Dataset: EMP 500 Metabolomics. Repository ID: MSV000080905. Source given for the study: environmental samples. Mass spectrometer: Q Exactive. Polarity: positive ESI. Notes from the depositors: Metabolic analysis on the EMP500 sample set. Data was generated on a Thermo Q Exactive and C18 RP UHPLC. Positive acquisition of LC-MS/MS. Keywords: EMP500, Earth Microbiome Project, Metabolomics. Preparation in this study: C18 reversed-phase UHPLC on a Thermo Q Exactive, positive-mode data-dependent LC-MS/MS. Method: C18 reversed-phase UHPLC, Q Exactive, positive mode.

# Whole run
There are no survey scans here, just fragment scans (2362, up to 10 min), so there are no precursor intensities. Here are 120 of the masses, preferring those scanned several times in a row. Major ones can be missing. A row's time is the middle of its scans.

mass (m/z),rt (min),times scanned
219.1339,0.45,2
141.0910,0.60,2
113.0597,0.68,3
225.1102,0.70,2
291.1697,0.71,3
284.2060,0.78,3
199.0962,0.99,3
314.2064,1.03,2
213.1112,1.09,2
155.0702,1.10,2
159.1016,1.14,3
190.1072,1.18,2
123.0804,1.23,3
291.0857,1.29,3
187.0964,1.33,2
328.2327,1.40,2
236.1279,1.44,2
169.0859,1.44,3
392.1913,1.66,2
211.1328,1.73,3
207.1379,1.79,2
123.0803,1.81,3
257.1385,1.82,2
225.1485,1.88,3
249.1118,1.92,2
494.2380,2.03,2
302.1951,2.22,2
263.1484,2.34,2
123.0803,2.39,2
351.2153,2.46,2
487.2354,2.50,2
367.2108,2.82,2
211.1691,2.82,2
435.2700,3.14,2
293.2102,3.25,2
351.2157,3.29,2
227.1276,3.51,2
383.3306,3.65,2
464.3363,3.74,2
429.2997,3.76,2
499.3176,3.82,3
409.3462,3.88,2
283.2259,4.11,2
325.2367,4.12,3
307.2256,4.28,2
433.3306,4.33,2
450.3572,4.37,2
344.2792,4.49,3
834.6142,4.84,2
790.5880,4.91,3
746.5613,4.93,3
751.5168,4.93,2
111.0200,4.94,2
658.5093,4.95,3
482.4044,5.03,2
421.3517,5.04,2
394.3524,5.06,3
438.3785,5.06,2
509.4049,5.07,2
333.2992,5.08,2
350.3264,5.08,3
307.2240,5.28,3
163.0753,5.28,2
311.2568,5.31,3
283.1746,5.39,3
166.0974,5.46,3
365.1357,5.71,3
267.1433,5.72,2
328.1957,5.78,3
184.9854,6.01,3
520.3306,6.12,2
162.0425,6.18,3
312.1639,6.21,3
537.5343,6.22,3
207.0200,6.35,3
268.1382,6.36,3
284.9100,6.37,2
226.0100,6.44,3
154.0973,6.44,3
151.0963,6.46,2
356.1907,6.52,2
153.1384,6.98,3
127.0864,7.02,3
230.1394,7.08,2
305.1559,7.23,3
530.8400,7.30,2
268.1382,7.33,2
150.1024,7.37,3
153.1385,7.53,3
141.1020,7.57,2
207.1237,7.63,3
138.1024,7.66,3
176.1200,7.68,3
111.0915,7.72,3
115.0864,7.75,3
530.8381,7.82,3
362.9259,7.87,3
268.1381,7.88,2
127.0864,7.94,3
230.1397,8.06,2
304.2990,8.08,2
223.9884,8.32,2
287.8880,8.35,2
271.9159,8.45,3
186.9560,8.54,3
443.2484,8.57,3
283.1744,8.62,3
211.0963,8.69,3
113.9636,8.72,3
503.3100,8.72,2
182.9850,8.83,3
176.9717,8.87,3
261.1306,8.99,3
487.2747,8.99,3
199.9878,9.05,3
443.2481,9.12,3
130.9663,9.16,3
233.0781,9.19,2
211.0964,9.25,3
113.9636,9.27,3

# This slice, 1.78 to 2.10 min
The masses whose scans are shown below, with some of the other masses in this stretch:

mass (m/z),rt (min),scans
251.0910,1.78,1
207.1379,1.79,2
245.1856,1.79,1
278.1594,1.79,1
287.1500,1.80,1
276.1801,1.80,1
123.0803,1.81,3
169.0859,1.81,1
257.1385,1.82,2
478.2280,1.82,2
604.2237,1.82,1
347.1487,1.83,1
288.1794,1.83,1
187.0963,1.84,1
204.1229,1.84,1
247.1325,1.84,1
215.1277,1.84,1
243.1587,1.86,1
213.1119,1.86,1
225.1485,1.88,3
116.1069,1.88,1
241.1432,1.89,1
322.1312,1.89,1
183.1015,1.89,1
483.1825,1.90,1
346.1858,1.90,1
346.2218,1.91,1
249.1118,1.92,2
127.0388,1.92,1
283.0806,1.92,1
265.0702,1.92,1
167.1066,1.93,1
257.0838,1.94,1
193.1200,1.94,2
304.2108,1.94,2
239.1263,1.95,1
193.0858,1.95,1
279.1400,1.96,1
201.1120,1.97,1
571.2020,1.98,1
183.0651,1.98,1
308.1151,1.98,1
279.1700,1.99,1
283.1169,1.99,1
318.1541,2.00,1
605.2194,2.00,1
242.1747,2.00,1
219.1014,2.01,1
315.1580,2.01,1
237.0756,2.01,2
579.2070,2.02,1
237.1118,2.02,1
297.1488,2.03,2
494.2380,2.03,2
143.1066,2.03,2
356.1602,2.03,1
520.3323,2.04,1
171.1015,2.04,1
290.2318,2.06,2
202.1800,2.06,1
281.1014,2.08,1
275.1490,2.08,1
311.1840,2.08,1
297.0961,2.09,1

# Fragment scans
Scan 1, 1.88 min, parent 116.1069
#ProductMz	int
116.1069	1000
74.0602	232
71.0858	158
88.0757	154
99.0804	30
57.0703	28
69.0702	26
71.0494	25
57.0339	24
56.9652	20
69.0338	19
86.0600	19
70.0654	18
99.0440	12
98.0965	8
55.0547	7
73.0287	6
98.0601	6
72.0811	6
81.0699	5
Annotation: The ion is C6H14NO+. Likely class: Fatty Acyls.
Peak assignments: 57.0339: C3H5O+; 57.0703: C4H9+; 69.0702: C5H9+; 70.0654: C4H8N+; 71.0494: C4H7O+; 71.0858: C5H11+; 74.0602: C3H8NO+; 86.0600: C4H8NO+; 88.0757: C4H10NO+; 99.0804: C6H11O+; 116.1069: precursor

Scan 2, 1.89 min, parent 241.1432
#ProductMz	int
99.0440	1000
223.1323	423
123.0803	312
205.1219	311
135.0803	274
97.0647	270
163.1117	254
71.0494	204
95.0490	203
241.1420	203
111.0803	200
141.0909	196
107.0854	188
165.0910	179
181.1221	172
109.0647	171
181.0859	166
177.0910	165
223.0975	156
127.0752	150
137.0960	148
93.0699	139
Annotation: The ion is C13H21O4+.
Peak assignments: 71.0494: C4H7O+; 93.0699: C7H9+; 95.0490: C6H7O+; 97.0647: C6H9O+; 99.0440: C5H7O2+; 107.0854: C8H11+; 109.0647: C7H9O+; 111.0803: C7H11O+; 123.0803: C8H11O+; 127.0752: C7H11O2+; 135.0803: C9H11O+; 137.0960: C9H13O+; 141.0909: C8H13O2+; 163.1117: C11H15O+; 165.0910: C10H13O2+; 177.0910: C11H13O2+; 181.0859: C10H13O3+; 181.1221: C11H17O2+; 205.1219: C13H17O2+; 223.1323: C13H19O3+; 241.1420: precursor

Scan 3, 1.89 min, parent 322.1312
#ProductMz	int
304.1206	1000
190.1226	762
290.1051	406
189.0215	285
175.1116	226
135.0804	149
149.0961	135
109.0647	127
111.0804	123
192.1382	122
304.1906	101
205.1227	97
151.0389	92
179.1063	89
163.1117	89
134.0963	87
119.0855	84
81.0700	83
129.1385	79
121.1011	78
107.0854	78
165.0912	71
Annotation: Best ion formula, uncertain: C16H21ClN3O2+.
Peak assignments: 81.0700: C6H9+; 107.0854: C8H11+; 109.0647: C7H9O+; 111.0804: C7H11O+; 119.0855: C9H11+; 121.1011: C9H13+; 129.1385: C7H17N2+; 134.0963: C9H12N+; 135.0804: C9H11O+; 149.0961: C10H13O+; 163.1117: C11H15O+; 165.0912: C10H13O2+; 175.1116: C12H15O+; 179.1063: C11H15O2+; 189.0215: C10H6ClN2+; 190.1226: C12H16NO+; 192.1382: C12H18NO+; 205.1227: C13H17O2+; 290.1051: C15H17ClN3O+; 304.1206: C16H19ClN3O+

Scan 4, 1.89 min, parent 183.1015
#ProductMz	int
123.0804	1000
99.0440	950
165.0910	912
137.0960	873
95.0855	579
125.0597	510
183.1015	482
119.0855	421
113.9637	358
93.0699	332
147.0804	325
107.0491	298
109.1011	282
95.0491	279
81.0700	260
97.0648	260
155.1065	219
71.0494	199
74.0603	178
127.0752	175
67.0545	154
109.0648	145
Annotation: The ion is C10H15O3+.
Peak assignments: 67.0545: C5H7+; 71.0494: C4H7O+; 81.0700: C6H9+; 93.0699: C7H9+; 95.0491: C6H7O+; 95.0855: C7H11+; 97.0648: C6H9O+; 99.0440: C5H7O2+; 107.0491: C7H7O+; 109.0648: C7H9O+; 109.1011: C8H13+; 119.0855: C9H11+; 123.0804: C8H11O+; 125.0597: C7H9O2+; 127.0752: C7H11O2+; 137.0960: C9H13O+; 147.0804: C10H11O+; 155.1065: C9H15O2+; 165.0910: C10H13O2+; 183.1015: precursor

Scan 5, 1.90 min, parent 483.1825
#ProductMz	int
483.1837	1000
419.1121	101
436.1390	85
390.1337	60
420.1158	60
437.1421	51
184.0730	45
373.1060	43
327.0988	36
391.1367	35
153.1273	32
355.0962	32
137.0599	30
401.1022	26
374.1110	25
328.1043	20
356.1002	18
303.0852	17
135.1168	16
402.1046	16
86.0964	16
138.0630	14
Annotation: Neutral losses: C2H6O to 437.1421. Low-mass fragments fit 153.1273 C10H17O+, 135.1168 C10H15+, 86.0964 C5H12N+. No confident formula. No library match.

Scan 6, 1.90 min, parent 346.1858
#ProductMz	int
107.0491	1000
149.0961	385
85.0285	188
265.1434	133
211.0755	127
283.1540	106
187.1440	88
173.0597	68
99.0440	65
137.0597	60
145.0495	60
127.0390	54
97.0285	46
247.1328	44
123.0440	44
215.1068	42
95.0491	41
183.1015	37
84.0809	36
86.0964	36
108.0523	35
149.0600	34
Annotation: Ion C16H28NO7+, likely [M+NH4]+ of C16H24O7; structure open.
Chance of each structure for C16H24O7 [M+NH4]+: Rhododendrin, CC(CCc1ccc(O)cc1)OC1OC(CO)C(O)C(O)C1O, p=42%; CC(O)CCc1ccc(OC2OC(CO)C(O)C(O)C2O)cc1, p=19%; CC(CCc1ccc(O)cc1)OC1C(O)C(O)OC(CO)C1O, p=3%; none of these, p=36%
Peak assignments: 85.0285: C4H5O2+; 95.0491: C6H7O+; 97.0285: C5H5O2+; 99.0440: C5H7O2+; 107.0491: C7H7O+; 123.0440: C7H7O2+; 127.0390: C6H7O3+; 137.0597: C8H9O2+; 145.0495: C6H9O4+; 149.0961: C10H13O+; 173.0597: C11H9O2+; 215.1068: C14H15O2+; 247.1328: C15H19O3+; 265.1434: C15H21O4+; 283.1540: C15H23O5+

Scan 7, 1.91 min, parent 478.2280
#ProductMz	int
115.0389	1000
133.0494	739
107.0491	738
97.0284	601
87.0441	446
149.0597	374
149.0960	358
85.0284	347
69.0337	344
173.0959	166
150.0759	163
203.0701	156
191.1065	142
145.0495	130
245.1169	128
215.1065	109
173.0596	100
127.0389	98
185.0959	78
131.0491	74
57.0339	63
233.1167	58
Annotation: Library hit: CC(CCc1ccc(O)cc1)OC1OC(COC2OCC(O)(CO)C2O)C(O)C(O)C1O; C21H32O11; [M+NH4]+. Regioisomers cannot be ruled out by MS2. Class: Lipids and lipid-like molecules > Fatty Acyls.
Peak assignments: 57.0339: C3H5O+; 69.0337: C4H5O+; 85.0284: C4H5O2+; 87.0441: C4H7O2+; 97.0284: C5H5O2+; 107.0491: C7H7O+; 115.0389: C5H7O3+; 127.0389: C6H7O3+; 131.0491: C9H7O+; 133.0494: C5H9O4+; 145.0495: C6H9O4+; 149.0597: C9H9O2+; 149.0960: C10H13O+; 150.0759: C5H12NO4+; 173.0596: C11H9O2+; 173.0959: C12H13O+; 185.0959: C13H13O+; 191.1065: C12H15O2+; 203.0701: C12H11O3+; 215.1065: C14H15O2+; 233.1167: C14H17O3+; 245.1169: C15H17O3+

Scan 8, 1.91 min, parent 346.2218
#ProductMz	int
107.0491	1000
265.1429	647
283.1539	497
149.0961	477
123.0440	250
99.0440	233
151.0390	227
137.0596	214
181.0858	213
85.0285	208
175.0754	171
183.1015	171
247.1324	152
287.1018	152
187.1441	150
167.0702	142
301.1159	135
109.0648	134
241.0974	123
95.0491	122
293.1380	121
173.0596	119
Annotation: Best ion formula, uncertain: C17H32NO6+. This scan alone may not settle the call.
Peak assignments: 85.0285: C4H5O2+; 95.0491: C6H7O+; 99.0440: C5H7O2+; 107.0491: C7H7O+; 109.0648: C7H9O+; 123.0440: C7H7O2+; 137.0596: C8H9O2+; 149.0961: C10H13O+; 151.0390: C8H7O3+; 167.0702: C9H11O3+; 173.0596: C11H9O2+; 175.0754: C11H11O2+; 181.0858: C10H13O3+; 183.1015: C10H15O3+; 247.1324: C15H19O3+; 265.1429: C15H21O4+; 283.1539: C15H23O5+

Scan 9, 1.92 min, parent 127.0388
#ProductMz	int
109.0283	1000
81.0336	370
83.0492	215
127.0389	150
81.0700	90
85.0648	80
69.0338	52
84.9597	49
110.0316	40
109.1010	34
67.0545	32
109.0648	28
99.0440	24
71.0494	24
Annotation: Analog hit: 3,4-dihydroxyphenylglycol | OCC(O)c1ccc(O)c(O)c1 | [M+H-H2O]+ | delta -26.0157 | -C2H2. Ion formula C6H7O3+. The formula is firmer than the structure.
Peak assignments: 69.0338: C4H5O+; 71.0494: C4H7O+; 81.0336: C5H5O+; 83.0492: C5H7O+; 99.0440: C5H7O2+; 109.0283: C6H5O2+; 127.0389: precursor

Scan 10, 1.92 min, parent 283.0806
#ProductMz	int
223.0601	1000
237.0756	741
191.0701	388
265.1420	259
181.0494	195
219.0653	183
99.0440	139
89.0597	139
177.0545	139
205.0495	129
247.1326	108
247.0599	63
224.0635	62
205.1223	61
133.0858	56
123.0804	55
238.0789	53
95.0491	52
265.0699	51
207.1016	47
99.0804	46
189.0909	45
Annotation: Ion C13H15O7+, likely [M+H]+ of C13H14O7; structure open.
Chance of each structure for C13H14O7 [M+H]+: 2-[2,5-bis(carboxymethyl)-4-methoxyphenyl]acetic acid, COc1cc(CC(=O)O)c(CC(=O)O)cc1CC(=O)O, p=5%; 2-(4-methoxyphenyl)propane-1,2,3-tricarboxylic acid, COc1ccc(C(CC(=O)O)(CC(=O)O)C(=O)O)cc1, p=3%; 2-[3-(2-carboxyethyl)-4-hydroxyphenoxy]-3-oxobutanoic acid, CC(=O)C(Oc1ccc(O)c(CCC(=O)O)c1)C(=O)O, p=3%; none of these, p=89%
Peak assignments: 89.0597: C4H9O2+; 95.0491: C6H7O+; 99.0440: C5H7O2+; 99.0804: C6H11O+; 123.0804: C8H11O+; 177.0545: C10H9O3+; 181.0494: C9H9O4+; 191.0701: C11H11O3+; 205.0495: C11H9O4+; 219.0653: C12H11O4+; 223.0601: C11H11O5+; 237.0756: C12H13O5+; 247.0599: C13H11O5+; 265.0699: C13H13O6+

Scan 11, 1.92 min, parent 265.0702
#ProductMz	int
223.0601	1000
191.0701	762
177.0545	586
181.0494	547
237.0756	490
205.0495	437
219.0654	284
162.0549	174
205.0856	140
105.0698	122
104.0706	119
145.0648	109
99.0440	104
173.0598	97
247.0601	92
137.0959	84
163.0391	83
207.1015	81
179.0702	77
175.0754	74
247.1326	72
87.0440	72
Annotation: Appears at about the same time as scan 10, and the two masses fit one molecule, C13H14O7, as [M+H]+ there and [M+H-H2O]+ here. The ion is then C13H13O6+.
Peak assignments: 87.0440: C4H7O2+; 99.0440: C5H7O2+; 105.0698: C8H9+; 145.0648: C10H9O+; 163.0391: C9H7O3+; 173.0598: C11H9O2+; 175.0754: C11H11O2+; 177.0545: C10H9O3+; 179.0702: C10H11O3+; 181.0494: C9H9O4+; 191.0701: C11H11O3+; 205.0495: C11H9O4+; 219.0654: C12H11O4+; 223.0601: C11H11O5+; 237.0756: C12H13O5+; 247.0601: C13H11O5+

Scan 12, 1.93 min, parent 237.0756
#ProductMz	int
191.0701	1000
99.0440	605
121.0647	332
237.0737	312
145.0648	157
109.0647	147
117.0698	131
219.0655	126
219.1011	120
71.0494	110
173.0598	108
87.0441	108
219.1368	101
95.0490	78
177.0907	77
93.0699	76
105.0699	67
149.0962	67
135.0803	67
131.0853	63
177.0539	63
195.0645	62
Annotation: The ion is C12H13O5+.
Peak assignments: 71.0494: C4H7O+; 87.0441: C4H7O2+; 93.0699: C7H9+; 95.0490: C6H7O+; 99.0440: C5H7O2+; 105.0699: C8H9+; 109.0647: C7H9O+; 117.0698: C9H9+; 121.0647: C8H9O+; 131.0853: C10H11+; 135.0803: C9H11O+; 145.0648: C10H9O+; 149.0962: C10H13O+; 173.0598: C11H9O2+; 177.0539: C10H9O3+; 191.0701: C11H11O3+; 195.0645: C10H11O4+; 219.0655: C12H11O4+; 237.0737: precursor

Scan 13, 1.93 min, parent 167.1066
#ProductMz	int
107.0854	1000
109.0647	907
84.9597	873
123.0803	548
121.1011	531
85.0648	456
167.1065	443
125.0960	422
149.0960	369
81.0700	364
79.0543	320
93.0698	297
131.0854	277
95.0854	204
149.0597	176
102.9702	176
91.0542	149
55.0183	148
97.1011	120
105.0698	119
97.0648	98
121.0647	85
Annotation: The ion is C10H15O2+.
Peak assignments: 55.0183: C3H3O+; 79.0543: C6H7+; 81.0700: C6H9+; 85.0648: C5H9O+; 91.0542: C7H7+; 93.0698: C7H9+; 95.0854: C7H11+; 97.0648: C6H9O+; 97.1011: C7H13+; 105.0698: C8H9+; 107.0854: C8H11+; 109.0647: C7H9O+; 121.0647: C8H9O+; 121.1011: C9H13+; 123.0803: C8H11O+; 125.0960: C8H13O+; 131.0854: C10H11+; 149.0960: C10H13O+; 167.1065: precursor

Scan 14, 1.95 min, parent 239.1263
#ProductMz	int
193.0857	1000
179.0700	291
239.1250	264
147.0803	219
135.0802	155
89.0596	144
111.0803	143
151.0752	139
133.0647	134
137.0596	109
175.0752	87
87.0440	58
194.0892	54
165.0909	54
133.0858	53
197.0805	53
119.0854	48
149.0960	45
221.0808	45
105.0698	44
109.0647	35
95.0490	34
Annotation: Best ion formula, uncertain: C13H19O4+. This scan alone may not settle the call.
Peak assignments: 87.0440: C4H7O2+; 89.0596: C4H9O2+; 105.0698: C8H9+; 111.0803: C7H11O+; 119.0854: C9H11+; 133.0647: C9H9O+; 133.0858: C6H13O3+; 135.0802: C9H11O+; 137.0596: C8H9O2+; 147.0803: C10H11O+; 149.0960: C10H13O+; 151.0752: C9H11O2+; 165.0909: C10H13O2+; 175.0752: C11H11O2+; 179.0700: C10H11O3+; 193.0857: C11H13O3+; 197.0805: C10H13O4+; 239.1250: precursor

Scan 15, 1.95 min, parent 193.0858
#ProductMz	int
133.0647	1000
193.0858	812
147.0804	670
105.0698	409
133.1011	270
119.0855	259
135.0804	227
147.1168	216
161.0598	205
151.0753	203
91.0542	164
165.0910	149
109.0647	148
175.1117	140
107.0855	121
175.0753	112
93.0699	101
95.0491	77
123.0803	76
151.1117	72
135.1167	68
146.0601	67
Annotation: The ion is C11H13O3+.
Peak assignments: 91.0542: C7H7+; 93.0699: C7H9+; 95.0491: C6H7O+; 105.0698: C8H9+; 107.0855: C8H11+; 109.0647: C7H9O+; 119.0855: C9H11+; 123.0803: C8H11O+; 133.0647: C9H9O+; 135.0804: C9H11O+; 147.0804: C10H11O+; 151.0753: C9H11O2+; 161.0598: C10H9O2+; 165.0910: C10H13O2+; 175.0753: C11H11O2+; 193.0858: precursor

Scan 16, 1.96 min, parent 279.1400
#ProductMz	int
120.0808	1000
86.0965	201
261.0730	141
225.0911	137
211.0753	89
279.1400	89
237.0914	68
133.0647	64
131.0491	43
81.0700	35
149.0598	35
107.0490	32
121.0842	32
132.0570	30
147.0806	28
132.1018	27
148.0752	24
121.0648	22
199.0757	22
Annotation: No confident formula. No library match.

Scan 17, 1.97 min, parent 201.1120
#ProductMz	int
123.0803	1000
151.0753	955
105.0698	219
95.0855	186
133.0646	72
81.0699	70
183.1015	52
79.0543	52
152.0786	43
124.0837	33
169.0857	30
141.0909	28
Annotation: The ion is C10H17O4+.
Peak assignments: 79.0543: C6H7+; 81.0699: C6H9+; 95.0855: C7H11+; 105.0698: C8H9+; 123.0803: C8H11O+; 133.0646: C9H9O+; 151.0753: C9H11O2+; 183.1015: C10H15O3+

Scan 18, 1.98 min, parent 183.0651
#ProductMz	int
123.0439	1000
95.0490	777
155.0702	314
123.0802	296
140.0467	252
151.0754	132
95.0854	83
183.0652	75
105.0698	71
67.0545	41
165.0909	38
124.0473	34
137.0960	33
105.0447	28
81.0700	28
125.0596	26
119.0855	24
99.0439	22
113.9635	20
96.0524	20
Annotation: Ion C9H11O4+, likely [M+H]+ of C9H10O4; structure open.
Chance of each structure for C9H10O4 [M+H]+: Syringaldehyde, COc1cc(C=O)cc(OC)c1O, p=28%; 5-hydroxy-2,4-dimethoxybenzaldehyde, COc1cc(OC)c(C=O)cc1O, p=3%; 4-hydroxy-2,5-dimethoxybenzaldehyde, COc1cc(C=O)c(OC)cc1O, p=3%; none of these, p=66%
Peak assignments: 67.0545: C5H7+; 95.0490: C6H7O+; 95.0854: C7H11+; 105.0698: C8H9+; 123.0439: C7H7O2+; 140.0467: C7H8O3+•; 155.0702: C8H11O3+; 183.0652: precursor

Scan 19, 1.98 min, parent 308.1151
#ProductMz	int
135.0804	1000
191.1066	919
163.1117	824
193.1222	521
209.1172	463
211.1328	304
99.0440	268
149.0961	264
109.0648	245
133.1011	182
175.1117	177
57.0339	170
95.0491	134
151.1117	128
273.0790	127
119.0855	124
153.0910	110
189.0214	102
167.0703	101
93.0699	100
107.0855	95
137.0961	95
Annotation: Neutral losses: H2O + NH3 to 273.0790. Low-mass fragments fit 163.1117 C11H15O+, 151.1117 C10H15O+, 149.0961 C10H13O+, 137.0961 C9H13O+, 135.0804 C9H11O+, 133.1011 C10H13+, 119.0855 C9H11+, 109.0648 C7H9O+, 107.0855 C8H11+, 99.0440 C5H7O2+, 95.0491 C6H7O+, 93.0699 C7H9+, 57.0339 C3H5O+. Ranked ion formulas (unconfirmed): C15H19ClN3O2+ 0.22; C14H19N3O3P+ 0.11. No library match.

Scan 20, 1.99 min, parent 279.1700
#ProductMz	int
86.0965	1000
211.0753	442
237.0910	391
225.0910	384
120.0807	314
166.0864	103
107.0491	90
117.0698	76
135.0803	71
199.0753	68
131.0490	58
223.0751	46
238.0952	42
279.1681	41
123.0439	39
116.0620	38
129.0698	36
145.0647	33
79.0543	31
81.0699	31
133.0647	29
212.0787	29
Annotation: [M+H]+ of C15H22N2O3; probably H-Leu-Phe-OH, CC(C)CC(N)C(=O)NC(Cc1ccccc1)C(=O)O or a near isomer. Likely class: Carboxylic acids and derivatives.
Chance of each structure for C15H22N2O3 [M+H]+: H-Leu-Phe-OH, CC(C)CC(N)C(=O)NC(Cc1ccccc1)C(=O)O, p=37%; H-Ile-Phe, CCC(C)C(N)C(=O)NC(Cc1ccccc1)C(=O)O, p=3%; none of these, p=60%
Peak assignments: 86.0965: C5H12N+; 107.0491: C7H7O+; 117.0698: C9H9+; 120.0807: C8H10N+; 131.0490: C9H7O+; 135.0803: C9H11O+; 166.0864: C9H12NO2+; 279.1681: precursor

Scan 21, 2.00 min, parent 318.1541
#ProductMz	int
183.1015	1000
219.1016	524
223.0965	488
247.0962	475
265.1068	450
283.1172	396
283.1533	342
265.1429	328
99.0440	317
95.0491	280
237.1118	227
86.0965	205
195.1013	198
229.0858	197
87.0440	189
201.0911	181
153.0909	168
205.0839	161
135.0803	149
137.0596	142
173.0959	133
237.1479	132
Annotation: Best ion formula, uncertain: C14H24NO7+.
Peak assignments: 86.0965: C5H12N+; 87.0440: C4H7O2+; 95.0491: C6H7O+; 99.0440: C5H7O2+; 135.0803: C9H11O+; 137.0596: C8H9O2+; 153.0909: C9H13O2+; 173.0959: C12H13O+; 183.1015: C10H15O3+; 195.1013: C11H15O3+; 201.0911: C13H13O2+; 219.1016: C13H15O3+; 223.0965: C12H15O4+; 229.0858: C14H13O3+; 237.1118: C13H17O4+; 247.0962: C14H15O4+; 265.1068: C14H17O5+; 283.1172: C14H19O6+

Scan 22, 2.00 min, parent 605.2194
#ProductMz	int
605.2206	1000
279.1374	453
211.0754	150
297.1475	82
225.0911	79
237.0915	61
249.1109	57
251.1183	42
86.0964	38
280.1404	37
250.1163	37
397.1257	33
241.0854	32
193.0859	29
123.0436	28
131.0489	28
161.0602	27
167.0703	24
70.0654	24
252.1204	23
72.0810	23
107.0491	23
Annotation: Low-mass fragments fit 86.0964 C5H12N+, 72.0810 C4H10N+, 70.0654 C4H8N+. Ranked ion formulas (unconfirmed): C25H37N2O15+ 0.11. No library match.

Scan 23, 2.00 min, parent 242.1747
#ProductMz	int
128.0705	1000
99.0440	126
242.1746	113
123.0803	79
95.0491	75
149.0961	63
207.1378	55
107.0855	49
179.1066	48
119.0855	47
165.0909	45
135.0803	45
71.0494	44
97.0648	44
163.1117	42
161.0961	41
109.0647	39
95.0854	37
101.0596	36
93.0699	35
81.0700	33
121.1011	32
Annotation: The ion is C13H24NO3+.
Peak assignments: 71.0494: C4H7O+; 95.0491: C6H7O+; 97.0648: C6H9O+; 99.0440: C5H7O2+; 107.0855: C8H11+; 119.0855: C9H11+; 123.0803: C8H11O+; 128.0705: C6H10NO2+; 149.0961: C10H13O+; 161.0961: C11H13O+; 163.1117: C11H15O+; 165.0909: C10H13O2+; 179.1066: C11H15O2+; 207.1378: C13H19O2+; 242.1746: precursor

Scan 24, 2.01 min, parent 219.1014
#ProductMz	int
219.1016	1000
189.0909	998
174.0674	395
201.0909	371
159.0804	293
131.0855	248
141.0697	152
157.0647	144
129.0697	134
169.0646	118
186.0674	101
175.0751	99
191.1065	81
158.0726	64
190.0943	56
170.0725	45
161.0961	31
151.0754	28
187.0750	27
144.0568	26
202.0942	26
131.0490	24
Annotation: The ion is C13H15O3+.
Peak assignments: 129.0697: C10H9+; 131.0855: C10H11+; 141.0697: C11H9+; 157.0647: C11H9O+; 159.0804: C11H11O+; 169.0646: C12H9O+; 174.0674: C11H10O2+•; 175.0751: C11H11O2+; 186.0674: C12H10O2+•; 189.0909: C12H13O2+; 191.1065: C12H15O2+; 201.0909: C13H13O2+; 219.1016: precursor

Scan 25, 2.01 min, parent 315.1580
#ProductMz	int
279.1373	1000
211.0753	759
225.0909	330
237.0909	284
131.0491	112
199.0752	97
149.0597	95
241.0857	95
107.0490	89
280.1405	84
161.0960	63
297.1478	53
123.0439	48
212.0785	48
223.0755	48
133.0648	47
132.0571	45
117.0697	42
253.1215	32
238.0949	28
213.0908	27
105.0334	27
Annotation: The ion is C19H23O4+.
Peak assignments: 107.0490: C7H7O+; 117.0697: C9H9+; 123.0439: C7H7O2+; 131.0491: C9H7O+; 133.0648: C9H9O+; 149.0597: C9H9O2+; 161.0960: C11H13O+; 199.0752: C13H11O2+; 211.0753: C14H11O2+; 225.0909: C15H13O2+; 237.0909: C16H13O2+; 241.0857: C15H13O3+; 279.1373: C19H19O2+; 297.1478: C19H21O3+

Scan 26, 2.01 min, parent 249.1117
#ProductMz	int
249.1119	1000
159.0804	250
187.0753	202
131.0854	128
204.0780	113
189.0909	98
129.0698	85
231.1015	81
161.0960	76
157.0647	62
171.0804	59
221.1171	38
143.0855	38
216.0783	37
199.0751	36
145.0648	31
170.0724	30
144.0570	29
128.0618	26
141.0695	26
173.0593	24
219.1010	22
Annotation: The ion is C14H17O4+.
Peak assignments: 128.0618: C10H8+•; 129.0698: C10H9+; 131.0854: C10H11+; 141.0695: C11H9+; 143.0855: C11H11+; 144.0570: C10H8O+•; 145.0648: C10H9O+; 157.0647: C11H9O+; 159.0804: C11H11O+; 161.0960: C11H13O+; 170.0724: C12H10O+•; 171.0804: C12H11O+; 173.0593: C11H9O2+; 187.0753: C12H11O2+; 189.0909: C12H13O2+; 199.0751: C13H11O2+; 204.0780: C12H12O3+•; 216.0783: C13H12O3+•; 219.1010: C13H15O3+; 221.1171: C13H17O3+; 231.1015: C14H15O3+; 249.1119: precursor

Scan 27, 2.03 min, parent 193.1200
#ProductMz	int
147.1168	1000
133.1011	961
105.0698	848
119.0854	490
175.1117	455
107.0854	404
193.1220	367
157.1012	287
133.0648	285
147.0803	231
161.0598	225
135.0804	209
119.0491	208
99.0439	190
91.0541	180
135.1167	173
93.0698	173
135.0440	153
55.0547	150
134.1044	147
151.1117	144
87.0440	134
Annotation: The ion is C12H17O2+.
Peak assignments: 55.0547: C4H7+; 87.0440: C4H7O2+; 91.0541: C7H7+; 93.0698: C7H9+; 99.0439: C5H7O2+; 105.0698: C8H9+; 107.0854: C8H11+; 119.0491: C8H7O+; 119.0854: C9H11+; 133.0648: C9H9O+; 133.1011: C10H13+; 135.0440: C8H7O2+; 135.0804: C9H11O+; 135.1167: C10H15+; 147.0803: C10H11O+; 147.1168: C11H15+; 151.1117: C10H15O+; 157.1012: C12H13+; 175.1117: C12H15O+; 193.1220: precursor

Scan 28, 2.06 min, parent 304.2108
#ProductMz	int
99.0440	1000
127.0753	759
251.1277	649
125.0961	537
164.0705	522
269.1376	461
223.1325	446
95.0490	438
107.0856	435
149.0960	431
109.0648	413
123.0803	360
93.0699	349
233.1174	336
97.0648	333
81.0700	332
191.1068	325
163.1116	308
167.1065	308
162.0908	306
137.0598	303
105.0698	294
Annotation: A weak lead: CAR 8:0;O, C15H29NO5, [M+H]+. This scan alone may not settle the call.
Peak assignments: 81.0700: C6H9+; 93.0699: C7H9+; 95.0490: C6H7O+; 97.0648: C6H9O+; 99.0440: C5H7O2+; 105.0698: C8H9+; 107.0856: C8H11+; 109.0648: C7H9O+; 123.0803: C8H11O+; 125.0961: C8H13O+; 127.0753: C7H11O2+; 137.0598: C8H9O2+; 149.0960: C10H13O+; 162.0908: C10H12NO+; 163.1116: C11H15O+; 164.0705: C9H10NO2+; 167.1065: C10H15O2+; 191.1068: C12H15O2+; 223.1325: C13H19O3+

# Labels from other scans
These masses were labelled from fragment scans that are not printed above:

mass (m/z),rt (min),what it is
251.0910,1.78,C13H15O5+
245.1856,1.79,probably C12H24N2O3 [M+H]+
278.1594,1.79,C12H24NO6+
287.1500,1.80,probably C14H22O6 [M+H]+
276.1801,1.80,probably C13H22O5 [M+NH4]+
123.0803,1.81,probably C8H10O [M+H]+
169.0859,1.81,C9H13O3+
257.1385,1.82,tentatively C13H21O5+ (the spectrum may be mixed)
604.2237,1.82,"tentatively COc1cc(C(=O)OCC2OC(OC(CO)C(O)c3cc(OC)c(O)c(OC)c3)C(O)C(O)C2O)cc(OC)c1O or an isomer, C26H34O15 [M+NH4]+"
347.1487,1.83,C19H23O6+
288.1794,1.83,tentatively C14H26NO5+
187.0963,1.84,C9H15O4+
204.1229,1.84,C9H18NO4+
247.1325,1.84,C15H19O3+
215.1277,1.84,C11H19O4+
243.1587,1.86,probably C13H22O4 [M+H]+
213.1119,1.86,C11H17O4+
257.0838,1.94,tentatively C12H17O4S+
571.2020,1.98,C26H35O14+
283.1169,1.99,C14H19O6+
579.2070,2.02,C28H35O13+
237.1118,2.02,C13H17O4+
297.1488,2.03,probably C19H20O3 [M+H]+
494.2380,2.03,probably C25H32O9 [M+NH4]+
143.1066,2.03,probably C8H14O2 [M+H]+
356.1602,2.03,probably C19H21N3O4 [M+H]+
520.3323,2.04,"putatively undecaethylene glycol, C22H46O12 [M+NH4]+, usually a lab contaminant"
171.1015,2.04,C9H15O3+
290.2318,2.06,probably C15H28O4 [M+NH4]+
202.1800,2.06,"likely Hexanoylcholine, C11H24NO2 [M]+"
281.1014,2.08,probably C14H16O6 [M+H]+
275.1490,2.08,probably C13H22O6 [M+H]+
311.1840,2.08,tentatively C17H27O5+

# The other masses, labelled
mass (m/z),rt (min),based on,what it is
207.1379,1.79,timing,probably [M+H-2H2O]+ of the molecule that gives 243.1587 (C13H22O4)
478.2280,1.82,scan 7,"putatively CC(CCc1ccc(O)cc1)OC1OC(COC2OCC(O)(CO)C2O)C(O)C(O)C1O or an isomer, C21H32O11 [M+NH4]+"
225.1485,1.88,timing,probably [M+H-H2O]+ of the molecule that gives 243.1587 (C13H22O4)
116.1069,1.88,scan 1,C6H14NO+
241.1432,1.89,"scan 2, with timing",probably [M+H-H2O]+ of the molecule that gives 276.1801 (C13H22O5)
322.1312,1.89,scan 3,tentatively C16H21ClN3O2+
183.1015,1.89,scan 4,C10H15O3+
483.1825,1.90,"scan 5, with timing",probably [M+Na]+ of the molecule that gives 478.2280 (C21H32O11)
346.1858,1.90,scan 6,probably C16H24O7 [M+NH4]+
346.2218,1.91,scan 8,tentatively C17H32NO6+
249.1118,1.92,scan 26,C14H17O4+
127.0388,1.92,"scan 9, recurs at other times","C6H7O3+ (perhaps background, or a peak's tail)"
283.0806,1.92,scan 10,probably C13H14O7 [M+H]+
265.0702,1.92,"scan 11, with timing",probably [M+H-H2O]+ of the molecule that gives 283.0806 (C13H14O7)
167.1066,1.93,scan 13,C10H15O2+
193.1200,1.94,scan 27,C12H17O2+
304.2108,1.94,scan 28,"tentatively CAR 8:0;O, C15H29NO5 [M+H]+"
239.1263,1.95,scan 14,tentatively C13H19O4+
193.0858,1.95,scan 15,C11H13O3+
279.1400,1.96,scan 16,unlabelled
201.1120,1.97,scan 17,C10H17O4+
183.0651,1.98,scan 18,probably C9H10O4 [M+H]+
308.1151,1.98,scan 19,unlabelled
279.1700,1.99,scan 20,"likely H-Leu-Phe-OH or an isomer, C15H22N2O3 [M+H]+"
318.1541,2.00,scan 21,tentatively C14H24NO7+
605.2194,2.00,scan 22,unlabelled
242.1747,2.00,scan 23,C13H24NO3+
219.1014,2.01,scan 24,C13H15O3+
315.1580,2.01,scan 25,C19H23O4+
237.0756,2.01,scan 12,C12H13O5+
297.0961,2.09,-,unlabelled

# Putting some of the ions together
- At 1.80 min, 2 masses probably come from one molecule, C13H22O5: 276.1801 [M+NH4]+ and 241.1432 [M+H-H2O]+.
- At 1.82 min, 2 masses probably come from one molecule, putatively CC(CCc1ccc(O)cc1)OC1OC(COC2OCC(O)(CO)C2O)C(O)C(O)C1O or an isomer (C21H32O11): 478.2280 [M+NH4]+ and 483.1825 [M+Na]+.
- At 1.86 min, 3 masses probably come from one molecule, C13H22O4: 243.1587 [M+H]+, 225.1485 [M+H-H2O]+ and 207.1379 [M+H-2H2O]+.
- At 1.92 min, 2 masses probably come from one molecule, C13H14O7: 283.0806 [M+H]+ and 265.0702 [M+H-H2O]+.